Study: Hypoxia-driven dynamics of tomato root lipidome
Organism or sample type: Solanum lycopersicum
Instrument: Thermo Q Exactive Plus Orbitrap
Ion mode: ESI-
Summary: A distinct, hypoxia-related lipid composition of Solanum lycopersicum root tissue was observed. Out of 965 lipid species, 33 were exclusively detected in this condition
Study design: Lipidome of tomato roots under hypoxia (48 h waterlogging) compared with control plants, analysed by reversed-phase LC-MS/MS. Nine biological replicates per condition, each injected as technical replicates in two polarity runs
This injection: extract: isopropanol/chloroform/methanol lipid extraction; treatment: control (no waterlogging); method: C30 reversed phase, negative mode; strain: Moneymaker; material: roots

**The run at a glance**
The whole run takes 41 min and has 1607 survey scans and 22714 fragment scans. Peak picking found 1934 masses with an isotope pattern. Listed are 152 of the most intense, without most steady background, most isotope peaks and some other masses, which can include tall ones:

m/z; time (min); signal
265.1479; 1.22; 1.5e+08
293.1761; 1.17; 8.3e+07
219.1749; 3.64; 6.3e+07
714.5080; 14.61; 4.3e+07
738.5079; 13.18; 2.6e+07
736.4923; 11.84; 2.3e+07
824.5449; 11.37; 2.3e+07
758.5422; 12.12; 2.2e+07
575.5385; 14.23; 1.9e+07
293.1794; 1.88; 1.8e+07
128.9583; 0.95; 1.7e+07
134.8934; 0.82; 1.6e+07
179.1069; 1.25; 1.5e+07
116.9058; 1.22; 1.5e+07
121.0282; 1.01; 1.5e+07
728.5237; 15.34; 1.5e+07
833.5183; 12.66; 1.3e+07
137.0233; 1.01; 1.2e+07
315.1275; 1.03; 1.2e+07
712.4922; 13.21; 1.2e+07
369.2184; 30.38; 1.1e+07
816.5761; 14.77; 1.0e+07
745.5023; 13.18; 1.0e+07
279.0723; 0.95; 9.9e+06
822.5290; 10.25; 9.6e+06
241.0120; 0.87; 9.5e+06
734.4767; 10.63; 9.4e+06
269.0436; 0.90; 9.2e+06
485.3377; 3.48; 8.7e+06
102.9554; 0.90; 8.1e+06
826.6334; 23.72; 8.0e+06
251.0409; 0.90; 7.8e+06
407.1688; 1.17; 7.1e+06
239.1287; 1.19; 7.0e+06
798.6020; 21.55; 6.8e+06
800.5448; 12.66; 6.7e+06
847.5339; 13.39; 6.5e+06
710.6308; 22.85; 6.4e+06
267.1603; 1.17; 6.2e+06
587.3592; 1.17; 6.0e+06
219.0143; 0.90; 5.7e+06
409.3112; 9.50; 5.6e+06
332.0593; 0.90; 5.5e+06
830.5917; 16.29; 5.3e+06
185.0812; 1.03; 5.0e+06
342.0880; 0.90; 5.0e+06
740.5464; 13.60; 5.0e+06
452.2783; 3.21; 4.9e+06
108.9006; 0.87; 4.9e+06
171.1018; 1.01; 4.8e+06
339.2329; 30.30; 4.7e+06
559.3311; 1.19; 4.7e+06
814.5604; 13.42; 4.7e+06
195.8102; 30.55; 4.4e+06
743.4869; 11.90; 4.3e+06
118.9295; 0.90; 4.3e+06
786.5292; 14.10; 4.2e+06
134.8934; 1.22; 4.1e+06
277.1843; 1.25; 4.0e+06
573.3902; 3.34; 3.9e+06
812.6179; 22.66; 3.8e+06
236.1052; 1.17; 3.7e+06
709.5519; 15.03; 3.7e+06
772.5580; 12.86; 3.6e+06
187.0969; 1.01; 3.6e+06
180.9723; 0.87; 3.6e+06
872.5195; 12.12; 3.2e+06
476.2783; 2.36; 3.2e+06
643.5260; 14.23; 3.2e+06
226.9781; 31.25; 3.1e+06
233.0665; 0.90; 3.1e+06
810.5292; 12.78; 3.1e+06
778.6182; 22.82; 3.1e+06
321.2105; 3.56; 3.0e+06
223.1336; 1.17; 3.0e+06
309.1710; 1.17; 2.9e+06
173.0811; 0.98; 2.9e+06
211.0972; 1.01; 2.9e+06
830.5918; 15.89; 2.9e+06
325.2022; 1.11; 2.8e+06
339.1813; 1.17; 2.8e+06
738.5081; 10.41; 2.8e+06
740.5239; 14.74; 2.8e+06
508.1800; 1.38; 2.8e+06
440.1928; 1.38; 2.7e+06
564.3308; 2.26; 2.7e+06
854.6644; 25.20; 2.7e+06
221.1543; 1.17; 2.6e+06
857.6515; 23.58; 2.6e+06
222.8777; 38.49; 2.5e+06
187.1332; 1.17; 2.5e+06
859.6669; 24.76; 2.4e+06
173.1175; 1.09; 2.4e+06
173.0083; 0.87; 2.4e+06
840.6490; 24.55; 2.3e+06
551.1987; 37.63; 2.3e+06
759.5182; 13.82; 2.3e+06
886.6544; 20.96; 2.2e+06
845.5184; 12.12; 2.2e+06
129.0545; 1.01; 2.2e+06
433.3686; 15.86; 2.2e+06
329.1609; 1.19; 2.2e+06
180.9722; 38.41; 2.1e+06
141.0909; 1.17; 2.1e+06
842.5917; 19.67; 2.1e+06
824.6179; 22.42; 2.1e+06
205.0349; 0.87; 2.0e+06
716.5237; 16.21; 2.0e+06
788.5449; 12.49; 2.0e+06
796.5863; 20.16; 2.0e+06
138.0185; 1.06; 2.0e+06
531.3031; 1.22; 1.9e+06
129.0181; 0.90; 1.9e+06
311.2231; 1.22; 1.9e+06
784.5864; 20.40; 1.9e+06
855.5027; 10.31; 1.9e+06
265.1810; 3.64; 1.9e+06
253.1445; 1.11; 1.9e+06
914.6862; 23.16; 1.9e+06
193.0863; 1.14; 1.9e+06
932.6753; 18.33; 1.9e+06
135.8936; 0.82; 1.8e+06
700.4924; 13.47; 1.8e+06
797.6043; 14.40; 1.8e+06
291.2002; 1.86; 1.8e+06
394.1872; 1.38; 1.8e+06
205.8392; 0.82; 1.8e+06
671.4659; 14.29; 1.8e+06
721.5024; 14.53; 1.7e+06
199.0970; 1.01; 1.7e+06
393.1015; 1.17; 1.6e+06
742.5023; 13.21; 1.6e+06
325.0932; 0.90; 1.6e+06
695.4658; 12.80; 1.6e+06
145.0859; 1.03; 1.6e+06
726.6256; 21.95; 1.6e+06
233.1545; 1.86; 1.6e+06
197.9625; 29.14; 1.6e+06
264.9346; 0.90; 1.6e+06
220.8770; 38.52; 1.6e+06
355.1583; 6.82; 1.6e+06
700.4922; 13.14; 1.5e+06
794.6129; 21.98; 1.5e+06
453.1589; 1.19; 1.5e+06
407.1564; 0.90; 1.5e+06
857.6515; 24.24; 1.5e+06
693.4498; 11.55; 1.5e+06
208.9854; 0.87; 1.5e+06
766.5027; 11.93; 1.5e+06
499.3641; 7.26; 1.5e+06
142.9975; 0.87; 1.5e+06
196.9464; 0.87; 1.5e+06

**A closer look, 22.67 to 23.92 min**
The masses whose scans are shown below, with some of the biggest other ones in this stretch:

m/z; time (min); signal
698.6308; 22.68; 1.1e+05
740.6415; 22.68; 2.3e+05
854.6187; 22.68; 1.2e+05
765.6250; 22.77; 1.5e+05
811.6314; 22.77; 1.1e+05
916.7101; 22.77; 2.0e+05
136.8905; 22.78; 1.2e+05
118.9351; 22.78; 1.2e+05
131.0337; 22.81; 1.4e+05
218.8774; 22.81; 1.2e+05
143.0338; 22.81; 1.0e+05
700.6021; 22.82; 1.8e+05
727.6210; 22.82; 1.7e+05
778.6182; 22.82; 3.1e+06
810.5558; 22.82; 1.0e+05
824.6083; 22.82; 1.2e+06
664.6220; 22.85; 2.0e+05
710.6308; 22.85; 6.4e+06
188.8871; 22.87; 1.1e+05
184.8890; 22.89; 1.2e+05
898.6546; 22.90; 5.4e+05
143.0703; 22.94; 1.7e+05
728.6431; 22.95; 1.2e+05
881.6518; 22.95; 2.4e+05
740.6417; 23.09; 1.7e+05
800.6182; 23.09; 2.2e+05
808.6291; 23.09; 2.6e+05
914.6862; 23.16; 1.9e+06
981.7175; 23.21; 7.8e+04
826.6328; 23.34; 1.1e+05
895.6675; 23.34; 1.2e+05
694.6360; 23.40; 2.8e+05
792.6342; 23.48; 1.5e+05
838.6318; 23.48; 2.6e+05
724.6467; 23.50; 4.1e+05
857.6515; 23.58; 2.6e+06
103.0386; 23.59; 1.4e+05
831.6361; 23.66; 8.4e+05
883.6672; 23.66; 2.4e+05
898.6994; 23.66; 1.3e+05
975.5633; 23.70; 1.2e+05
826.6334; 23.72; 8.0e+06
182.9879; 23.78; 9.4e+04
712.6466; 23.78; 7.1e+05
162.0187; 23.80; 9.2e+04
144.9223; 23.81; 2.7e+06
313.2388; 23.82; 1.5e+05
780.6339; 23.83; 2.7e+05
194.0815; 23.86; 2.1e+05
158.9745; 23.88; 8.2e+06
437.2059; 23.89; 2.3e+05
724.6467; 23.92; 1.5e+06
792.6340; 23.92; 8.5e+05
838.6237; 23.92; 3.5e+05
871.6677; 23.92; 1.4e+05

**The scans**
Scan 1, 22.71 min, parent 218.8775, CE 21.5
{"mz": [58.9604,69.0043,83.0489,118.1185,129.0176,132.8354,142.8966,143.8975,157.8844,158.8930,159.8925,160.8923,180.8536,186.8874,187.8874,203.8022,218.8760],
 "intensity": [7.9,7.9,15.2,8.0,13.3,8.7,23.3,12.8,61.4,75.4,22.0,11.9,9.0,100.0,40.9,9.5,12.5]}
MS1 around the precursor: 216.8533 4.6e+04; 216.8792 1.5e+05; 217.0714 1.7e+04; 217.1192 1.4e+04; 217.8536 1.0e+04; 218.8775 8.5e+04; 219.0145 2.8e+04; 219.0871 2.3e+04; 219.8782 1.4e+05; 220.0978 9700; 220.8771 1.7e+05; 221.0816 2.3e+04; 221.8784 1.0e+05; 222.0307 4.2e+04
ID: Reads as inorganic or metal-containing ion. Estimated probability 0.80.

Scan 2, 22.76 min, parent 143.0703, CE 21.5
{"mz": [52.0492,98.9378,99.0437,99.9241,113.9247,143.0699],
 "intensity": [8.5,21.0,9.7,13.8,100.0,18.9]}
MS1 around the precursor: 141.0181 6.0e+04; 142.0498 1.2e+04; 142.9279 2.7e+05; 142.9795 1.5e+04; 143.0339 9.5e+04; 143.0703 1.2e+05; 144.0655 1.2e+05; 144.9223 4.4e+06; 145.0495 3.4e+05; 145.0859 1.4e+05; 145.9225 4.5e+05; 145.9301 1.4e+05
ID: Reads as inorganic or metal-containing ion. Estimated probability 0.80. The spectrum may be mixed.

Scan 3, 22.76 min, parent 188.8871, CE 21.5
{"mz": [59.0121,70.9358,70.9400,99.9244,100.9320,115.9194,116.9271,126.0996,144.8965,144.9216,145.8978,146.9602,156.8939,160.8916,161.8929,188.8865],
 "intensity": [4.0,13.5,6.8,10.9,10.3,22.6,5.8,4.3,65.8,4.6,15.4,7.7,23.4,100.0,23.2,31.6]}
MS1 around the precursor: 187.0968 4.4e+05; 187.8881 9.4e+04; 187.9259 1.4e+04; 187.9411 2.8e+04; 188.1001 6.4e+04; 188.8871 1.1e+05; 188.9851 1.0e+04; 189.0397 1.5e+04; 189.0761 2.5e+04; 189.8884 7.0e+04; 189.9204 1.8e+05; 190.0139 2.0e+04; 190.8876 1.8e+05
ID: Reads as inorganic or metal-containing ion. Estimated probability 0.80.

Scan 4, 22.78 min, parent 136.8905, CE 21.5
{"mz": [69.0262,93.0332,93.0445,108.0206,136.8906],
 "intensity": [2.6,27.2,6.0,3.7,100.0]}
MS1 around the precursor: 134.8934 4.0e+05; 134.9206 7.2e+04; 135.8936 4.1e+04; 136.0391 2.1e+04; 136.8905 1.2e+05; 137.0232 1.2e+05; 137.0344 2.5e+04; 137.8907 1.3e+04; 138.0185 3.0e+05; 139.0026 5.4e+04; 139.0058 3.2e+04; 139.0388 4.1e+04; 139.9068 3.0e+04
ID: Reads as inorganic or metal-containing ion. This scan alone may not settle the call. Estimated probability 0.78. The spectrum may be mixed.

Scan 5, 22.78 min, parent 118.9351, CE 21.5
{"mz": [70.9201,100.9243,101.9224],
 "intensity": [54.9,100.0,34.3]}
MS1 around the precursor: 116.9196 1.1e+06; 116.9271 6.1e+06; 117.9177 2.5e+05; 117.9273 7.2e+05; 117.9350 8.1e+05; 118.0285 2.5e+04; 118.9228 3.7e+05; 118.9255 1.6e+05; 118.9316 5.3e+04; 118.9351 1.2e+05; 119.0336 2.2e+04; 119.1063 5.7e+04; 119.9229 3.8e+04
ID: Reads as inorganic or metal-containing ion. This scan alone may not settle the call. Estimated probability 0.78. The spectrum may be mixed.

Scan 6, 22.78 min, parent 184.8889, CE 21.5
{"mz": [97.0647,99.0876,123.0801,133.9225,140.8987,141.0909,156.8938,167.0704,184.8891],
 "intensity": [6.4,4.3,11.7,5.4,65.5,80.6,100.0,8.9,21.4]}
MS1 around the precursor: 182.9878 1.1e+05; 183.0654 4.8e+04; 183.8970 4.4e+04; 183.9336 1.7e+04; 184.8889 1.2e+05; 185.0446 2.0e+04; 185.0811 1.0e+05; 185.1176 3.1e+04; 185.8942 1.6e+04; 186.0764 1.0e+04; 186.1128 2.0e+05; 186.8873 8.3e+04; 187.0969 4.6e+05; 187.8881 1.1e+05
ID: Losses from the precursor: CO to 156.8938, CO2 to 140.8987. The spectrum may be mixed.

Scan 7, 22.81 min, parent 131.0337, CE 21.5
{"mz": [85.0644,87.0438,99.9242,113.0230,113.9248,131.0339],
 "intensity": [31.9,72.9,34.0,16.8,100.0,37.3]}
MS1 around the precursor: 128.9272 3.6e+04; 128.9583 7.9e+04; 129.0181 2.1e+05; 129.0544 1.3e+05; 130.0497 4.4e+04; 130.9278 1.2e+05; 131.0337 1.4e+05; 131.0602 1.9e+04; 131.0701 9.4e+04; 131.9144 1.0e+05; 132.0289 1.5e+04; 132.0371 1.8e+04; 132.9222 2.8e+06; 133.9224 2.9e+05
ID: Losses from the precursor: CO2 to 87.0438. The spectrum may be mixed.

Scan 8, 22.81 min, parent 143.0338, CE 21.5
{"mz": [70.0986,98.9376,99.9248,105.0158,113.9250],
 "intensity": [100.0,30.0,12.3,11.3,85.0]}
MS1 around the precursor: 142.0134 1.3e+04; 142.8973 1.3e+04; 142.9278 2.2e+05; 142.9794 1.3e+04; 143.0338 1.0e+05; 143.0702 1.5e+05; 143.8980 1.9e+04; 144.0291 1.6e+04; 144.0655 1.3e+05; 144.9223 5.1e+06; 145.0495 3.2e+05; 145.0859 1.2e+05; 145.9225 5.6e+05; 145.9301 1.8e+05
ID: Reads as inorganic or metal-containing ion. This scan alone may not settle the call. Estimated probability 0.78. The spectrum may be mixed.

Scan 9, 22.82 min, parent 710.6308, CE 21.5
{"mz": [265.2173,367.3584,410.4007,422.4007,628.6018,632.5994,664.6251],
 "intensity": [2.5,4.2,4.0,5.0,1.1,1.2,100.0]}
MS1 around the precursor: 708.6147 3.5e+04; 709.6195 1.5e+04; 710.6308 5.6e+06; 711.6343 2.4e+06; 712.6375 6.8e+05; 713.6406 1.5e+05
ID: Composition C43H84NO6-; not identified further. Estimated probability 1.00.
Fragment ions:
  367.3584 = C24H47O2-
  410.4007 = C26H52NO2-
  422.4007 = C27H52NO2-
  664.6251 = C42H82NO4-

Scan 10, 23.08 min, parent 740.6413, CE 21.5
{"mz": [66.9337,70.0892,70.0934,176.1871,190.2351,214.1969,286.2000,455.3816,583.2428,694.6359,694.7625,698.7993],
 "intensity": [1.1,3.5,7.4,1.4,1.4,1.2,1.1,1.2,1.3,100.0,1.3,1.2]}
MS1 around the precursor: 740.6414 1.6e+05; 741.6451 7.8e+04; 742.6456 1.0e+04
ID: Composition C44H86NO7-; not identified further. Estimated probability 0.93.
Fragment ions:
  694.6359 = C43H84NO5-

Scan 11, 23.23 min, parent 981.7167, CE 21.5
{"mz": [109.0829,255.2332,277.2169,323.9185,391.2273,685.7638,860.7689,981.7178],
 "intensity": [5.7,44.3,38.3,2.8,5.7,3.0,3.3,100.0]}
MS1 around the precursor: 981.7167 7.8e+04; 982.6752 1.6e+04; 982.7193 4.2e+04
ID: Likely formula C56H103O11P ([M-H]-, ion C56H102O11P-). Estimated probability 0.95.
Ranked candidates for C56H103O11P [M-H]-:
  CCC=CCC=CCC=CCCCCCCCC(=O)OCC(COP(=O)(O)OCC(CO)OC(=O)CCCCCCCCCCCCCCC)OC(=O)CCCCCCCCCCCCCCC: 0.13
  CCC=CCC=CCC=CCCCCCCCC(=O)OC(COC(=O)CCCCCCCCCCCCCCC)COP(=O)(O)OCC(CO)OC(=O)CCCCCCCCCCCCCCC: 0.12
  something else: 0.75
Fragment ions:
  255.2332 = C16H31O2-
  277.2169 = C18H29O2-
  391.2273 = C26H31O3-
  981.7178 = C56H102O11P- precursor

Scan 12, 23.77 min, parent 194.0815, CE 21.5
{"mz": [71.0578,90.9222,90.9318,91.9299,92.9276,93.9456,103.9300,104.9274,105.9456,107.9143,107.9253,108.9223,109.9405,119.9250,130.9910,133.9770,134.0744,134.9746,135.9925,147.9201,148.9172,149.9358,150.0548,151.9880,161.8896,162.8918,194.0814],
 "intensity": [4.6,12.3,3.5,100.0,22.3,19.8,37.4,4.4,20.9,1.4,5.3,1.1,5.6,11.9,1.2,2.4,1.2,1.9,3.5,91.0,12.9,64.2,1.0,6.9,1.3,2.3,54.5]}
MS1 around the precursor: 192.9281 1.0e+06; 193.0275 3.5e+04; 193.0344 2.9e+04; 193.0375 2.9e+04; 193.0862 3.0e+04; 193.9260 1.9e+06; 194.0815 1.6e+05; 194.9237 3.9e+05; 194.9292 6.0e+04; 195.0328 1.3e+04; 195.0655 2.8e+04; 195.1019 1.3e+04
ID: Reads as inorganic or metal-containing ion. Estimated probability 0.80. The spectrum may be mixed.

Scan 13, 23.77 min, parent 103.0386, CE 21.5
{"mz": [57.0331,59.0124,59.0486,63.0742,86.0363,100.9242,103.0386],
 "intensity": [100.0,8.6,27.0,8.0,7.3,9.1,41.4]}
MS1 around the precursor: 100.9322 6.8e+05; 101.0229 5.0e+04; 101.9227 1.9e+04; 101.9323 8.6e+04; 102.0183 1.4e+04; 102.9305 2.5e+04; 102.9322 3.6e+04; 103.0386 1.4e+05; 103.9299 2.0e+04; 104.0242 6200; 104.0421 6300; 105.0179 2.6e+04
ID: Losses from the precursor: CO2 to 59.0486, CH2O2 to 57.0331.

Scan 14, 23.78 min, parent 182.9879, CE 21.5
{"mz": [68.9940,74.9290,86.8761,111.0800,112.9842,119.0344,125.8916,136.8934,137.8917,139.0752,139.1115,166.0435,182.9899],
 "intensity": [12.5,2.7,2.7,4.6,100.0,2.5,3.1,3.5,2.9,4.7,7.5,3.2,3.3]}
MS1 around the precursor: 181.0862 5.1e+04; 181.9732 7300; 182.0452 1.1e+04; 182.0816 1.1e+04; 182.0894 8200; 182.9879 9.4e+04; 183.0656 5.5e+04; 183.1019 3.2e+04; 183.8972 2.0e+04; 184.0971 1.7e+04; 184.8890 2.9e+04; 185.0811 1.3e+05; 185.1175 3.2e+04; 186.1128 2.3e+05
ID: Reads as inorganic or metal-containing ion. Estimated probability 0.80.

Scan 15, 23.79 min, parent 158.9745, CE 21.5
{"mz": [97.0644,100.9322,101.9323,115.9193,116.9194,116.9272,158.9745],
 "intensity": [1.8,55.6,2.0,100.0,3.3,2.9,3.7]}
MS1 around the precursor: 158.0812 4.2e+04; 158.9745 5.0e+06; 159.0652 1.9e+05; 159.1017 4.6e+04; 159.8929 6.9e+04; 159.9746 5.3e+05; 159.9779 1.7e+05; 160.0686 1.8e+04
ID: Reads as inorganic or metal-containing ion. Estimated probability 0.80.

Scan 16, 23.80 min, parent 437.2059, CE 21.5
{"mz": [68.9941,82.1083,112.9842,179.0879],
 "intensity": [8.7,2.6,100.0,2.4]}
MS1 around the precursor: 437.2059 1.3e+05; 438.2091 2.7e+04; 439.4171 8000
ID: Ion formula probably C23H30N2NaO5-. Another ion of the same compound would help confirm this.

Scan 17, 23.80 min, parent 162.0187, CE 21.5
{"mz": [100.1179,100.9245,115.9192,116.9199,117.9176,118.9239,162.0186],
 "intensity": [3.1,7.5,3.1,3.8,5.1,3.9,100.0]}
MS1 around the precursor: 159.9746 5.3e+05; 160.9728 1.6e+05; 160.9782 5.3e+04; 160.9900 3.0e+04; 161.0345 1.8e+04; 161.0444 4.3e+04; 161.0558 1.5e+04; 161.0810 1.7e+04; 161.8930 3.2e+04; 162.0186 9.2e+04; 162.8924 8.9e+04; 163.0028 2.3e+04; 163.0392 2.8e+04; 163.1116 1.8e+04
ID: Reads as inorganic or metal-containing ion. Estimated probability 0.80.

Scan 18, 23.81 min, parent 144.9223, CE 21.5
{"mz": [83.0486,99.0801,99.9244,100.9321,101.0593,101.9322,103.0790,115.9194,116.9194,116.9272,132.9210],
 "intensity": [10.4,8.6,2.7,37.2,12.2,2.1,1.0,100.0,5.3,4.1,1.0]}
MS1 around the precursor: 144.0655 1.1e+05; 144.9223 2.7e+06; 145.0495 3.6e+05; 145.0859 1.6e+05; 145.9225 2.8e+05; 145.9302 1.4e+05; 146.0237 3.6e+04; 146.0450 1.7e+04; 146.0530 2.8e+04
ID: Reads as inorganic or metal-containing ion. Estimated probability 0.80.

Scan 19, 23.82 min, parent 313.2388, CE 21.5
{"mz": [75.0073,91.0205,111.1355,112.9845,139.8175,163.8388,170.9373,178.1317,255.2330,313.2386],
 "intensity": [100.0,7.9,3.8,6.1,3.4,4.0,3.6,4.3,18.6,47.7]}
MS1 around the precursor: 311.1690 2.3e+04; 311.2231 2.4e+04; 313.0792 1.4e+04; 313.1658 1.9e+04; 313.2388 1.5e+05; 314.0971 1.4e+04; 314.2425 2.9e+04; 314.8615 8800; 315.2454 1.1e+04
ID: Likely formula C18H34O4 ([M-H]-, ion C18H33O4-).

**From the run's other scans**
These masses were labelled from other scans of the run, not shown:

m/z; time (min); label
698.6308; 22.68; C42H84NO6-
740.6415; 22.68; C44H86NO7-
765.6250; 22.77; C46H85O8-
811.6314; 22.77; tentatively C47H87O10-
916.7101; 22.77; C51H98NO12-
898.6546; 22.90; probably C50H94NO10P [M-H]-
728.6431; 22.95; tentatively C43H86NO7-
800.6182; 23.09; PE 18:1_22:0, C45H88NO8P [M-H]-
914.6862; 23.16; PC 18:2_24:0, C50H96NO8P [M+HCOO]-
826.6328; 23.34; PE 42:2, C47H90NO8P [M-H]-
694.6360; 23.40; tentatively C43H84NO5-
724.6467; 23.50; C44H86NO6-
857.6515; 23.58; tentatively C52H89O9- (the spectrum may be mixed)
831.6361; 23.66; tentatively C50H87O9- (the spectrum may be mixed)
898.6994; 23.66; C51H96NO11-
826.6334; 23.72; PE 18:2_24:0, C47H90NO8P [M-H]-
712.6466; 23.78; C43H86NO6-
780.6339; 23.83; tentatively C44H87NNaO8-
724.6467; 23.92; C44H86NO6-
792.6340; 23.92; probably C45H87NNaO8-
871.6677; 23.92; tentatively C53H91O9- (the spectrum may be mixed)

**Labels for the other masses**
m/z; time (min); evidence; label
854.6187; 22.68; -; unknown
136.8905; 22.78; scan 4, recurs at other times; probably an inorganic or metal-containing ion (perhaps background, or a peak's tail)
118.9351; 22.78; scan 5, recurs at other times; probably an inorganic or metal-containing ion (perhaps background, or a peak's tail)
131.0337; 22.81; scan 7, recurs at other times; unknown (perhaps background, or a peak's tail)
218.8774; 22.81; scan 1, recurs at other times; probably an inorganic or metal-containing ion (perhaps background, or a peak's tail)
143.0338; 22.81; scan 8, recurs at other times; probably an inorganic or metal-containing ion (perhaps background, or a peak's tail)
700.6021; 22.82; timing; probably [M+Cl]- of the molecule that gives 710.6308 (C42H83NO4)
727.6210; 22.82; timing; probably [M+NO3]- of the molecule that gives 710.6308 (C42H83NO4)
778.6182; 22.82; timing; probably [M+HCOO+HCOONa]- of the molecule that gives 710.6308 (C42H83NO4)
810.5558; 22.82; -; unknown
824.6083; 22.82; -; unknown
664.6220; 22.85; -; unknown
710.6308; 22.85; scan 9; C43H84NO6-, which with 700.6021, 727.6210 and 778.6182 fits [M+HCOO]- of C42H83NO4
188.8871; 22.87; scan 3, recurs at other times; probably an inorganic or metal-containing ion (perhaps background, or a peak's tail)
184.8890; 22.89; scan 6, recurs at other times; unknown (perhaps background, or a peak's tail)
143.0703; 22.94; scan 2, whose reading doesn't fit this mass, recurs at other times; unknown (perhaps background, or a peak's tail)
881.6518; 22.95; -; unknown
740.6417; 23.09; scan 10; C44H86NO7-
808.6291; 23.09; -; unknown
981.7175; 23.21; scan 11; probably C56H103O11P [M-H]-
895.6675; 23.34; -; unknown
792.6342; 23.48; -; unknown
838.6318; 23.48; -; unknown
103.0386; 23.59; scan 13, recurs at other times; unknown (perhaps background, or a peak's tail)
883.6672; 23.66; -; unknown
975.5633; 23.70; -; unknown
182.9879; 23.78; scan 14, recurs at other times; probably an inorganic or metal-containing ion (perhaps background, or a peak's tail)
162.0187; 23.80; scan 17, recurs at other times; probably an inorganic or metal-containing ion (perhaps background, or a peak's tail)
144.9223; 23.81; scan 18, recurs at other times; probably an inorganic or metal-containing ion (perhaps background, or a peak's tail)
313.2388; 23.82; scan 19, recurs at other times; probably C18H34O4 [M-H]- (perhaps background, or a peak's tail)
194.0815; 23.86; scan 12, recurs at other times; probably an inorganic or metal-containing ion (perhaps background, or a peak's tail)
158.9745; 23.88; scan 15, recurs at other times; probably an inorganic or metal-containing ion (perhaps background, or a peak's tail)
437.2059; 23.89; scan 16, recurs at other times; tentatively C23H30N2NaO5- (perhaps background, or a peak's tail)
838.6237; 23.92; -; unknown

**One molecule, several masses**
- At 22.85 min, 4 masses probably come from one molecule, C42H83NO4: 710.6308 [M+HCOO]-, 700.6021 [M+Cl]-, 727.6210 [M+NO3]- and 778.6182 [M+HCOO+HCOONa]-.